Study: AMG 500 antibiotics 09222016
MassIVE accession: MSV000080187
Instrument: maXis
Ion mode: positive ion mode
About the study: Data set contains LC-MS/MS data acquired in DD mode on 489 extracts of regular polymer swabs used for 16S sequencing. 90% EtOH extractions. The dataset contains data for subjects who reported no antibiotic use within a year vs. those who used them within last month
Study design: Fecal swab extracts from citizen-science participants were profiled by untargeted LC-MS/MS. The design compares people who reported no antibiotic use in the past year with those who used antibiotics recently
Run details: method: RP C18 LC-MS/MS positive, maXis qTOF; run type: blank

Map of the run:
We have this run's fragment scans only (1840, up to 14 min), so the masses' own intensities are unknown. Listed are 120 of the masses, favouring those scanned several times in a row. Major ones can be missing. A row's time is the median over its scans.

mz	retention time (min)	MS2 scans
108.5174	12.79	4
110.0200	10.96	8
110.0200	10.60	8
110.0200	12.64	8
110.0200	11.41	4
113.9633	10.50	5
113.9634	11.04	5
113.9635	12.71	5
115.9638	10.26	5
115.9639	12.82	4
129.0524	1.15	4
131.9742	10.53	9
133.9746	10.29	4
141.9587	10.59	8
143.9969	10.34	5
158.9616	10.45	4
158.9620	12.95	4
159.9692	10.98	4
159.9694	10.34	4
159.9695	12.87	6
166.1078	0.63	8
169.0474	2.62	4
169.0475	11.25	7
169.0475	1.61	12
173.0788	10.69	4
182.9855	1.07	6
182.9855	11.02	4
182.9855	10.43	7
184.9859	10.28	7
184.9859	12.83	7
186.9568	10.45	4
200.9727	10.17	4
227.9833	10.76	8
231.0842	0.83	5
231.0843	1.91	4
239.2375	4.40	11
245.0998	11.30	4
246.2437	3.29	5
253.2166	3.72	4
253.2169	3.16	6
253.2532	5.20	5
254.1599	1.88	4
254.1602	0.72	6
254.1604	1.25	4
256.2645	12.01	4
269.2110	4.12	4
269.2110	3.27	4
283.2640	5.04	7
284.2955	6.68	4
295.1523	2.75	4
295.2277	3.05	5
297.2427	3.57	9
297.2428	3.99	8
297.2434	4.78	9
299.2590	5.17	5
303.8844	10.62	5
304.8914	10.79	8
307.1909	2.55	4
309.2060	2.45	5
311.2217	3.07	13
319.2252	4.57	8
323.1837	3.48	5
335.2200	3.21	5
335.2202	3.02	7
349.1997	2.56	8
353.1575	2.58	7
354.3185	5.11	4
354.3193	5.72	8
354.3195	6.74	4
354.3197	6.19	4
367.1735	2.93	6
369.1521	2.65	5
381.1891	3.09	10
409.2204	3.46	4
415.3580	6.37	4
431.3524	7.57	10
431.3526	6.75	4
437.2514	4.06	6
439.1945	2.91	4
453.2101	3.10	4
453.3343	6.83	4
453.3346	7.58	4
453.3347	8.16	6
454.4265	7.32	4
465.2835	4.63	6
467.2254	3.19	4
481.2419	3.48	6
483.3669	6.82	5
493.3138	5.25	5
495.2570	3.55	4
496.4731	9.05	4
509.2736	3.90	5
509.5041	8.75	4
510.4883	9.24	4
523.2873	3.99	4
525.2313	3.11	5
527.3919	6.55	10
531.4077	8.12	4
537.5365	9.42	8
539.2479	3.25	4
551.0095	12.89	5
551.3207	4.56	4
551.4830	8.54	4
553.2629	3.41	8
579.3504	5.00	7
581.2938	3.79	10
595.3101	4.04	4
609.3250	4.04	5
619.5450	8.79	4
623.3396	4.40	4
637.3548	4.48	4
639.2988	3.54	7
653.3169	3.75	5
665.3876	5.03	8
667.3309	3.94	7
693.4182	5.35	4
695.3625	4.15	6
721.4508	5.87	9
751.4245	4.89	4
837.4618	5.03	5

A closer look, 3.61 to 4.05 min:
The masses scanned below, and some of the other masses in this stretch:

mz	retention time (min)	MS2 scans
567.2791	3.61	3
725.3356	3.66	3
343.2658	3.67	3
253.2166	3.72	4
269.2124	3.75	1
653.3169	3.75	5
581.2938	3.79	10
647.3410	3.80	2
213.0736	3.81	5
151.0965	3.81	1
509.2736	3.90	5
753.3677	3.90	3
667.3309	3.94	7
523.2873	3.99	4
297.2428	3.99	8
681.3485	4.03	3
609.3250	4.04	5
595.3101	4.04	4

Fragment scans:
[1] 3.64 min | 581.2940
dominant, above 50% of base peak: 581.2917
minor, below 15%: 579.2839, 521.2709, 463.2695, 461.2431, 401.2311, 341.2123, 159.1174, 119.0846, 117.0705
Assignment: Ion formula probably C28H46NaO11+. This scan alone may not settle the call. (p = 0.71).
Peak formulas, by exact mass: m/z 117.0705 C9H9+ | m/z 119.0846 C9H11+ | m/z 159.1174 C12H15+ | m/z 401.2311 C22H34NaO5+ (C6H12O6 lost) | m/z 463.2695 C26H39O7+ | m/z 521.2709 C26H42NaO9+ (C2H4O2 lost) | m/z 581.2917 precursor

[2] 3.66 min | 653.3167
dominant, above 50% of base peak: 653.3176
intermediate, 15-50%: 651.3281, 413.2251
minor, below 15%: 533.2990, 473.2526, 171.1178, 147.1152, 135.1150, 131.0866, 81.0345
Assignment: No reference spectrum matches. No confident formula. Mass differences fit C6H12O6 to 473.2526. Small ions: 171.1178 C13H15+, 81.0345 C5H5O+.

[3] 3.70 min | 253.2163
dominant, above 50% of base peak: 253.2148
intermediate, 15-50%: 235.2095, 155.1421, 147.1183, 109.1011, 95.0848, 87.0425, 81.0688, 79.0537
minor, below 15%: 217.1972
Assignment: Ion formula C16H29O2+; adduct and structure open.

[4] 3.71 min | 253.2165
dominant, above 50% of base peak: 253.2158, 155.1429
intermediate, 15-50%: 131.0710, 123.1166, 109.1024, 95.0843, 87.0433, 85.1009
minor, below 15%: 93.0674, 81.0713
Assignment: Ion formula C16H29O2+; adduct and structure open. This scan alone may not settle the call.

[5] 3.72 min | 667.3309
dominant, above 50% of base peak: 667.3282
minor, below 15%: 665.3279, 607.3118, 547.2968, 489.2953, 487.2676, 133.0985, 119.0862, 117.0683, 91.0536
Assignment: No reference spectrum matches. No confident formula. Mass differences fit C2H4O2 to 607.3118, C6H12O6 to 487.2676. Small ions: 119.0862 C9H11+, 91.0536 C7H7+. Possible markers: 91.0536 (benzyl or tropylium).

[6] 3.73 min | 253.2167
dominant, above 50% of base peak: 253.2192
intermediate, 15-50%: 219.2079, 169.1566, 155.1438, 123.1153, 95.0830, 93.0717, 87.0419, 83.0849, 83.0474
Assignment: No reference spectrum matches. No confident formula. Small ions: 155.1438 C10H19O+, 83.0849 C6H11+.

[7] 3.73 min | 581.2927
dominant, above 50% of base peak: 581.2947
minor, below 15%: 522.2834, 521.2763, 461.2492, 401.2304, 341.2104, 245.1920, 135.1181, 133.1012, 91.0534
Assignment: Ion formula probably C28H46NaO11+. This scan alone may not settle the call. (p = 0.70).
Peak formulas, by exact mass: m/z 91.0534 C7H7+ | m/z 133.1012 C10H13+ | m/z 341.2104 C20H30NaO3+ | m/z 401.2304 C22H34NaO5+ (C6H12O6 lost) | m/z 461.2492 C24H38NaO7+ (C4H8O4 lost) | m/z 521.2763 C28H41O9+ | m/z 522.2834 C28H42O9+• | m/z 581.2947 precursor

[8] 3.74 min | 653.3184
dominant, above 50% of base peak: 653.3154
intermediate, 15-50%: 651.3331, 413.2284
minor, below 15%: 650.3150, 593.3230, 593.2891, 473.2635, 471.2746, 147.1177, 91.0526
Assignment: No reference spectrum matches. No confident formula. Small ions: 147.1177 C11H15+.

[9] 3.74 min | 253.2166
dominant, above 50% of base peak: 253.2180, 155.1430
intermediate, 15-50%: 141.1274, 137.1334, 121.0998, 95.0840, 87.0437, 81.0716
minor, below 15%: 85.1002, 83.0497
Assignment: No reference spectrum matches. No confident formula. Small ions: 137.1334 C10H17+, 87.0437 C4H7O2+, 85.1002 C6H13+, 83.0497 C5H7O+.

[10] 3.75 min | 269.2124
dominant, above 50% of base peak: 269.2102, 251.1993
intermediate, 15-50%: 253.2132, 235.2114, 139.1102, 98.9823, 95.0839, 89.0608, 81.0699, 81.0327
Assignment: Ion formula probably C16H29O3+. Much of the strong signal is not assigned to this ion.

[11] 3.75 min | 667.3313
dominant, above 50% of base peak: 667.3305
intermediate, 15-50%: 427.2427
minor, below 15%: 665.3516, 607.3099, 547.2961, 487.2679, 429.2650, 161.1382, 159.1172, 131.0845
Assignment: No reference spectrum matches. No confident formula. Mass differences fit C2H4O2 to 607.3099, C6H12O6 to 487.2679. Small ions: 159.1172 C12H15+.

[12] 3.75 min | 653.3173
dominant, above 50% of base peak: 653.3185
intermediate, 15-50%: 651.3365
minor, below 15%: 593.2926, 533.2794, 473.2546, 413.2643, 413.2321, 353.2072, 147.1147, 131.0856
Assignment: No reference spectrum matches. No confident formula. Mass differences fit C6H12O6 to 473.2546. Small ions: 131.0856 C10H11+.

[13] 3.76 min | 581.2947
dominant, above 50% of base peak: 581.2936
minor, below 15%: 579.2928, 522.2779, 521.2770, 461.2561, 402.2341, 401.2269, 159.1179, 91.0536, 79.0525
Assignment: Ion formula probably C28H46NaO11+. This scan alone may not settle the call. (p = 0.69).
Peak formulas, by exact mass: m/z 91.0536 C7H7+ | m/z 401.2269 C22H34NaO5+ (C6H12O6 lost) | m/z 461.2561 C26H37O7+ | m/z 521.2770 C28H41O9+ | m/z 581.2936 precursor

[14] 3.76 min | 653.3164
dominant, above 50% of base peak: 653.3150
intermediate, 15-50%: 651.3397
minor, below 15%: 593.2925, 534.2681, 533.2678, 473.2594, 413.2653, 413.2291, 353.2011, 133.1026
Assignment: Ion formula probably C31H50NaO13+. This scan alone may not settle the call.

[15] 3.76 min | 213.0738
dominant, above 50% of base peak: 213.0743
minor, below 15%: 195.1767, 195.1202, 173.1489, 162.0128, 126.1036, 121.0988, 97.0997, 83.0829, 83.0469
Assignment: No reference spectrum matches. No confident formula.

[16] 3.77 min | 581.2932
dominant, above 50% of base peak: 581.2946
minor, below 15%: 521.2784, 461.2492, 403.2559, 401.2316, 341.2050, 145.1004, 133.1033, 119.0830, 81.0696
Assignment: Ion formula probably C28H46NaO11+. This scan alone may not settle the call.

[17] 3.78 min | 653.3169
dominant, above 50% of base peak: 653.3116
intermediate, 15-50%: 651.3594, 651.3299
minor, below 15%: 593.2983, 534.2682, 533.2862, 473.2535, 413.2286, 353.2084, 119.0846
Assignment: Ion formula probably C31H50NaO13+. This scan alone may not settle the call. (p = 0.61).
Peak formulas, by exact mass: m/z 119.0846 C9H11+ | m/z 353.2084 C21H30NaO3+ | m/z 413.2286 C23H34NaO5+ | m/z 473.2535 C25H38NaO7+ (C6H12O6 lost) | m/z 534.2682 C25H42O12+• | m/z 593.2983 C31H45O11+ | m/z 653.3116 precursor

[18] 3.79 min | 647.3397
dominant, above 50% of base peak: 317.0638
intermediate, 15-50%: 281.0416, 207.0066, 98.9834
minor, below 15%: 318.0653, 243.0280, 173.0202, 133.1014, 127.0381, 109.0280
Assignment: Ion formula probably C34H56NaO6S2+. This ion alone may not settle the call. (p = 0.72).
Peak formulas, by exact mass: m/z 109.0280 C6H5O2+ | m/z 127.0381 C6H7O3+ | m/z 133.1014 C10H13+ | m/z 173.0202 C8H6NaO3+

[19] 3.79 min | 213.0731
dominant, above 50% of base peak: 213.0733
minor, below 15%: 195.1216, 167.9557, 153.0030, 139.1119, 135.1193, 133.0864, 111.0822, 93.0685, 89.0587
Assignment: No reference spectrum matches. No confident formula. Small ions: 133.0864 C6H13O3+, 89.0587 C4H9O2+. Possible markers: 133.0864 (polyethylene glycol unit), 89.0587 (polyethylene glycol unit).

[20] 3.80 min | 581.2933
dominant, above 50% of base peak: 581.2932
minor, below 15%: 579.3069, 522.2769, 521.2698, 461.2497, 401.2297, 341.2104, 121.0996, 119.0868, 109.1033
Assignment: Ion formula probably C28H46NaO11+. This scan alone may not settle the call. (p = 0.71).
Peak formulas, by exact mass: m/z 341.2104 C20H30NaO3+ | m/z 401.2297 C22H34NaO5+ (C6H12O6 lost) | m/z 461.2497 C24H38NaO7+ (C4H8O4 lost) | m/z 521.2698 C26H42NaO9+ (C2H4O2 lost) | m/z 522.2769 C26H43NaO9+• | m/z 581.2932 precursor

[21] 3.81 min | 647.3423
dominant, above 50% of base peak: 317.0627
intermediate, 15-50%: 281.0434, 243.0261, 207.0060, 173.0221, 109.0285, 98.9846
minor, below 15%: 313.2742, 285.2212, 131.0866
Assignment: Ion formula probably C34H56NaO6S2+. This ion alone may not settle the call. (p = 0.71).
Peak formulas, by exact mass: m/z 109.0285 C6H5O2+ | m/z 285.2212 C20H29O+ | m/z 313.2742 C19H37O3+

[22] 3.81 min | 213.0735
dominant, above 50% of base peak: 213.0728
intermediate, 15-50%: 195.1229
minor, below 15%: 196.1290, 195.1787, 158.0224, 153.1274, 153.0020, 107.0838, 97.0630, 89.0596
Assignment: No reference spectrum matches. No confident formula. Small ions: 89.0596 C4H9O2+. Possible markers: 89.0596 (polyethylene glycol unit).

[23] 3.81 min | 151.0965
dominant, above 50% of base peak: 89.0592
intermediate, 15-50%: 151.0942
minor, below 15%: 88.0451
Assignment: Ion C6H15O4+, likely [M+H]+ of C6H14O4; structure open. This scan alone may not settle the call. (p = 0.82).
Peak formulas, by exact mass: m/z 89.0592 C4H9O2+ (C2H6O2 lost)
Chance of each structure for C6H14O4 [M+H]+: Triethylene glycol, OCCOCCOCCO (0.34) | none of these (0.66)

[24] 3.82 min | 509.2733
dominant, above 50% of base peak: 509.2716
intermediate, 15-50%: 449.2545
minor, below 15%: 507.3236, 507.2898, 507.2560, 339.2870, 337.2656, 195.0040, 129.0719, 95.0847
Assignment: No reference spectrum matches. No confident formula. Small ions: 95.0847 C7H11+.

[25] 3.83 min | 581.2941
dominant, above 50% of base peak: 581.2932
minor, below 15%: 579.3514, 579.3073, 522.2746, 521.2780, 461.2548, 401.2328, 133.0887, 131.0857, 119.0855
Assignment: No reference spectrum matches. No confident formula. Mass differences fit C6H12O6 to 401.2328. Small ions: 131.0857 C10H11+, 119.0855 C9H11+.

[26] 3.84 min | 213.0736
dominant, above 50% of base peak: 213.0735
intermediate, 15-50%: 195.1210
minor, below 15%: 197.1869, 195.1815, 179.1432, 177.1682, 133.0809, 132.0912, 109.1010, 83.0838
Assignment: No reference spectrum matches. No confident formula.

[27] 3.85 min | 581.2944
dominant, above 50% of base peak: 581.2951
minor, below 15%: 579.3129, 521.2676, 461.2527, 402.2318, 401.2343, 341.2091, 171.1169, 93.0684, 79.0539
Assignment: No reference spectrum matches. No confident formula. Small ions: 171.1169 C13H15+, 79.0539 C6H7+.

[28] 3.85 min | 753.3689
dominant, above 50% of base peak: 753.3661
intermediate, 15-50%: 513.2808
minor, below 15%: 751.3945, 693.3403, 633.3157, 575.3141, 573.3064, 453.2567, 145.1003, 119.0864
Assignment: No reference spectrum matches. No confident formula. Mass differences fit C6H12O6 to 573.3064. Small ions: 145.1003 C11H13+, 119.0864 C9H11+.

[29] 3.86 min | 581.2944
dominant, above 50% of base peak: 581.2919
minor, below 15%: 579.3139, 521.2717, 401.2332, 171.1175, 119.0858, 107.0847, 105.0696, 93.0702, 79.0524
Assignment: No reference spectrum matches. No confident formula. Mass differences fit C2H4O2 to 521.2717, C6H12O6 to 401.2332. Small ions: 171.1175 C13H15+, 119.0858 C9H11+, 107.0847 C8H11+, 105.0696 C8H9+, 93.0702 C7H9+.

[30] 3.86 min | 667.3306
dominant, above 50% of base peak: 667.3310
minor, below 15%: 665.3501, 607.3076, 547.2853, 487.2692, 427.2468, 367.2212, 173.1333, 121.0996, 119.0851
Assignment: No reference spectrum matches. No confident formula. Mass differences fit C2H4O2 to 607.3076, C6H12O6 to 487.2692. Small ions: 173.1333 C13H17+, 119.0851 C9H11+.

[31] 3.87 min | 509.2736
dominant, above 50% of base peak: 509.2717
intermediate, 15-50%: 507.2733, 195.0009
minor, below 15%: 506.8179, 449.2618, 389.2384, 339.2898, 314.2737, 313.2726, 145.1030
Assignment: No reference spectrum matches. No confident formula.

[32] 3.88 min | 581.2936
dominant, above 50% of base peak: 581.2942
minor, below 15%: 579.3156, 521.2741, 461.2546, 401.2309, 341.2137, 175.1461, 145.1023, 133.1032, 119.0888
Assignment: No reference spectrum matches. No confident formula. Mass differences fit C2H4O2 to 521.2741, C6H12O6 to 401.2309.

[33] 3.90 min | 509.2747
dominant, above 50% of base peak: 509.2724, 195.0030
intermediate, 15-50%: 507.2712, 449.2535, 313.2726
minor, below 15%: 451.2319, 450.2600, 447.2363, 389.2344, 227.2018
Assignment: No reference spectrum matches. No confident formula. Mass differences fit C2H4O2 to 449.2535.

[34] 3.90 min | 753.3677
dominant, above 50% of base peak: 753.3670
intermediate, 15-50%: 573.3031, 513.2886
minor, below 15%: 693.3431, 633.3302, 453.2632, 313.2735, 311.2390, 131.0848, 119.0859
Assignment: Ion formula probably C36H58NaO15+. (p = 0.57).
Peak formulas, by exact mass: m/z 119.0859 C9H11+ | m/z 131.0848 C10H11+ | m/z 313.2735 C19H37O3+ | m/z 453.2632 C26H38NaO5+ | m/z 513.2886 C23H45O12+ | m/z 573.3031 C30H46NaO9+ (C6H12O6 lost) | m/z 633.3302 C34H49O11+ | m/z 693.3431 C34H54NaO13+ (C2H4O2 lost) | m/z 753.3670 precursor

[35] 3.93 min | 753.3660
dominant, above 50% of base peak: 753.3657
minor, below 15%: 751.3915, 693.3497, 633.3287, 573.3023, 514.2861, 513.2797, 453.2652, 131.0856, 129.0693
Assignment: Ion formula probably C36H58NaO15+. (p = 0.54).
Peak formulas, by exact mass: m/z 129.0693 C10H9+ | m/z 131.0856 C10H11+ | m/z 513.2797 C28H42NaO7+ | m/z 573.3023 C30H46NaO9+ (C6H12O6 lost) | m/z 633.3287 C34H49O11+ | m/z 753.3657 precursor

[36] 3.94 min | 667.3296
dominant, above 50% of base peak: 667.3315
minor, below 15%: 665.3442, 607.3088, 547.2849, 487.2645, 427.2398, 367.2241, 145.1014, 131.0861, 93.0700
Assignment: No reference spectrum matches. No confident formula. Mass differences fit C2H4O2 to 607.3088, C6H12O6 to 487.2645. Small ions: 145.1014 C11H13+, 131.0861 C10H11+, 93.0700 C7H9+.

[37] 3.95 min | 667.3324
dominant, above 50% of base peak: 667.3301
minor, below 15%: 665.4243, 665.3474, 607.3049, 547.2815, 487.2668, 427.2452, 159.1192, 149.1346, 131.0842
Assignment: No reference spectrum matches. No confident formula. Mass differences fit C6H12O6 to 487.2668.

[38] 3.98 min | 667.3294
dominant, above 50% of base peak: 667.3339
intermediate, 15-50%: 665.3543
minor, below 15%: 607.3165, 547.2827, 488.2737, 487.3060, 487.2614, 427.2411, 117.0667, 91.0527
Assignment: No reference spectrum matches. No confident formula.

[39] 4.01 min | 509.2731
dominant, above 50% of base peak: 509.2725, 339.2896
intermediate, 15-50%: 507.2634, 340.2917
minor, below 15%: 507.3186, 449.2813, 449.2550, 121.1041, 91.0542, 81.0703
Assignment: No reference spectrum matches. No confident formula. Small ions: 91.0542 C7H7+, 81.0703 C6H9+.

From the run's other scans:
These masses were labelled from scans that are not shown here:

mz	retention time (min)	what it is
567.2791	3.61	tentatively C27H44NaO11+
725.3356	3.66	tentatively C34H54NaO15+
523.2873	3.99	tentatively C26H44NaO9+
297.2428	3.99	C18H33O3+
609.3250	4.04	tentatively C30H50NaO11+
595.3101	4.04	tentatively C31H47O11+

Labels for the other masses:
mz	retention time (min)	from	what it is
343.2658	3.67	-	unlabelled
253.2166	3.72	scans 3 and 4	probably C16H29O2+
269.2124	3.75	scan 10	tentatively C16H29O3+ (the spectrum may be mixed)
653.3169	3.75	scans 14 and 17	tentatively C31H50NaO13+
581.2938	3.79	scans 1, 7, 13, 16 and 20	tentatively C28H46NaO11+
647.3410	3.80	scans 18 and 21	tentatively C34H56NaO6S2+
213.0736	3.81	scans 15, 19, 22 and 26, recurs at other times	unlabelled (perhaps background, or a peak's tail)
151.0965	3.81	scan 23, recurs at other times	probably C6H14O4 [M+H]+ (perhaps background, or a peak's tail)
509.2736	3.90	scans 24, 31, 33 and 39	unlabelled
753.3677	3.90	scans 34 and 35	tentatively C36H58NaO15+
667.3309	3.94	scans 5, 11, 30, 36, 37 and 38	unlabelled
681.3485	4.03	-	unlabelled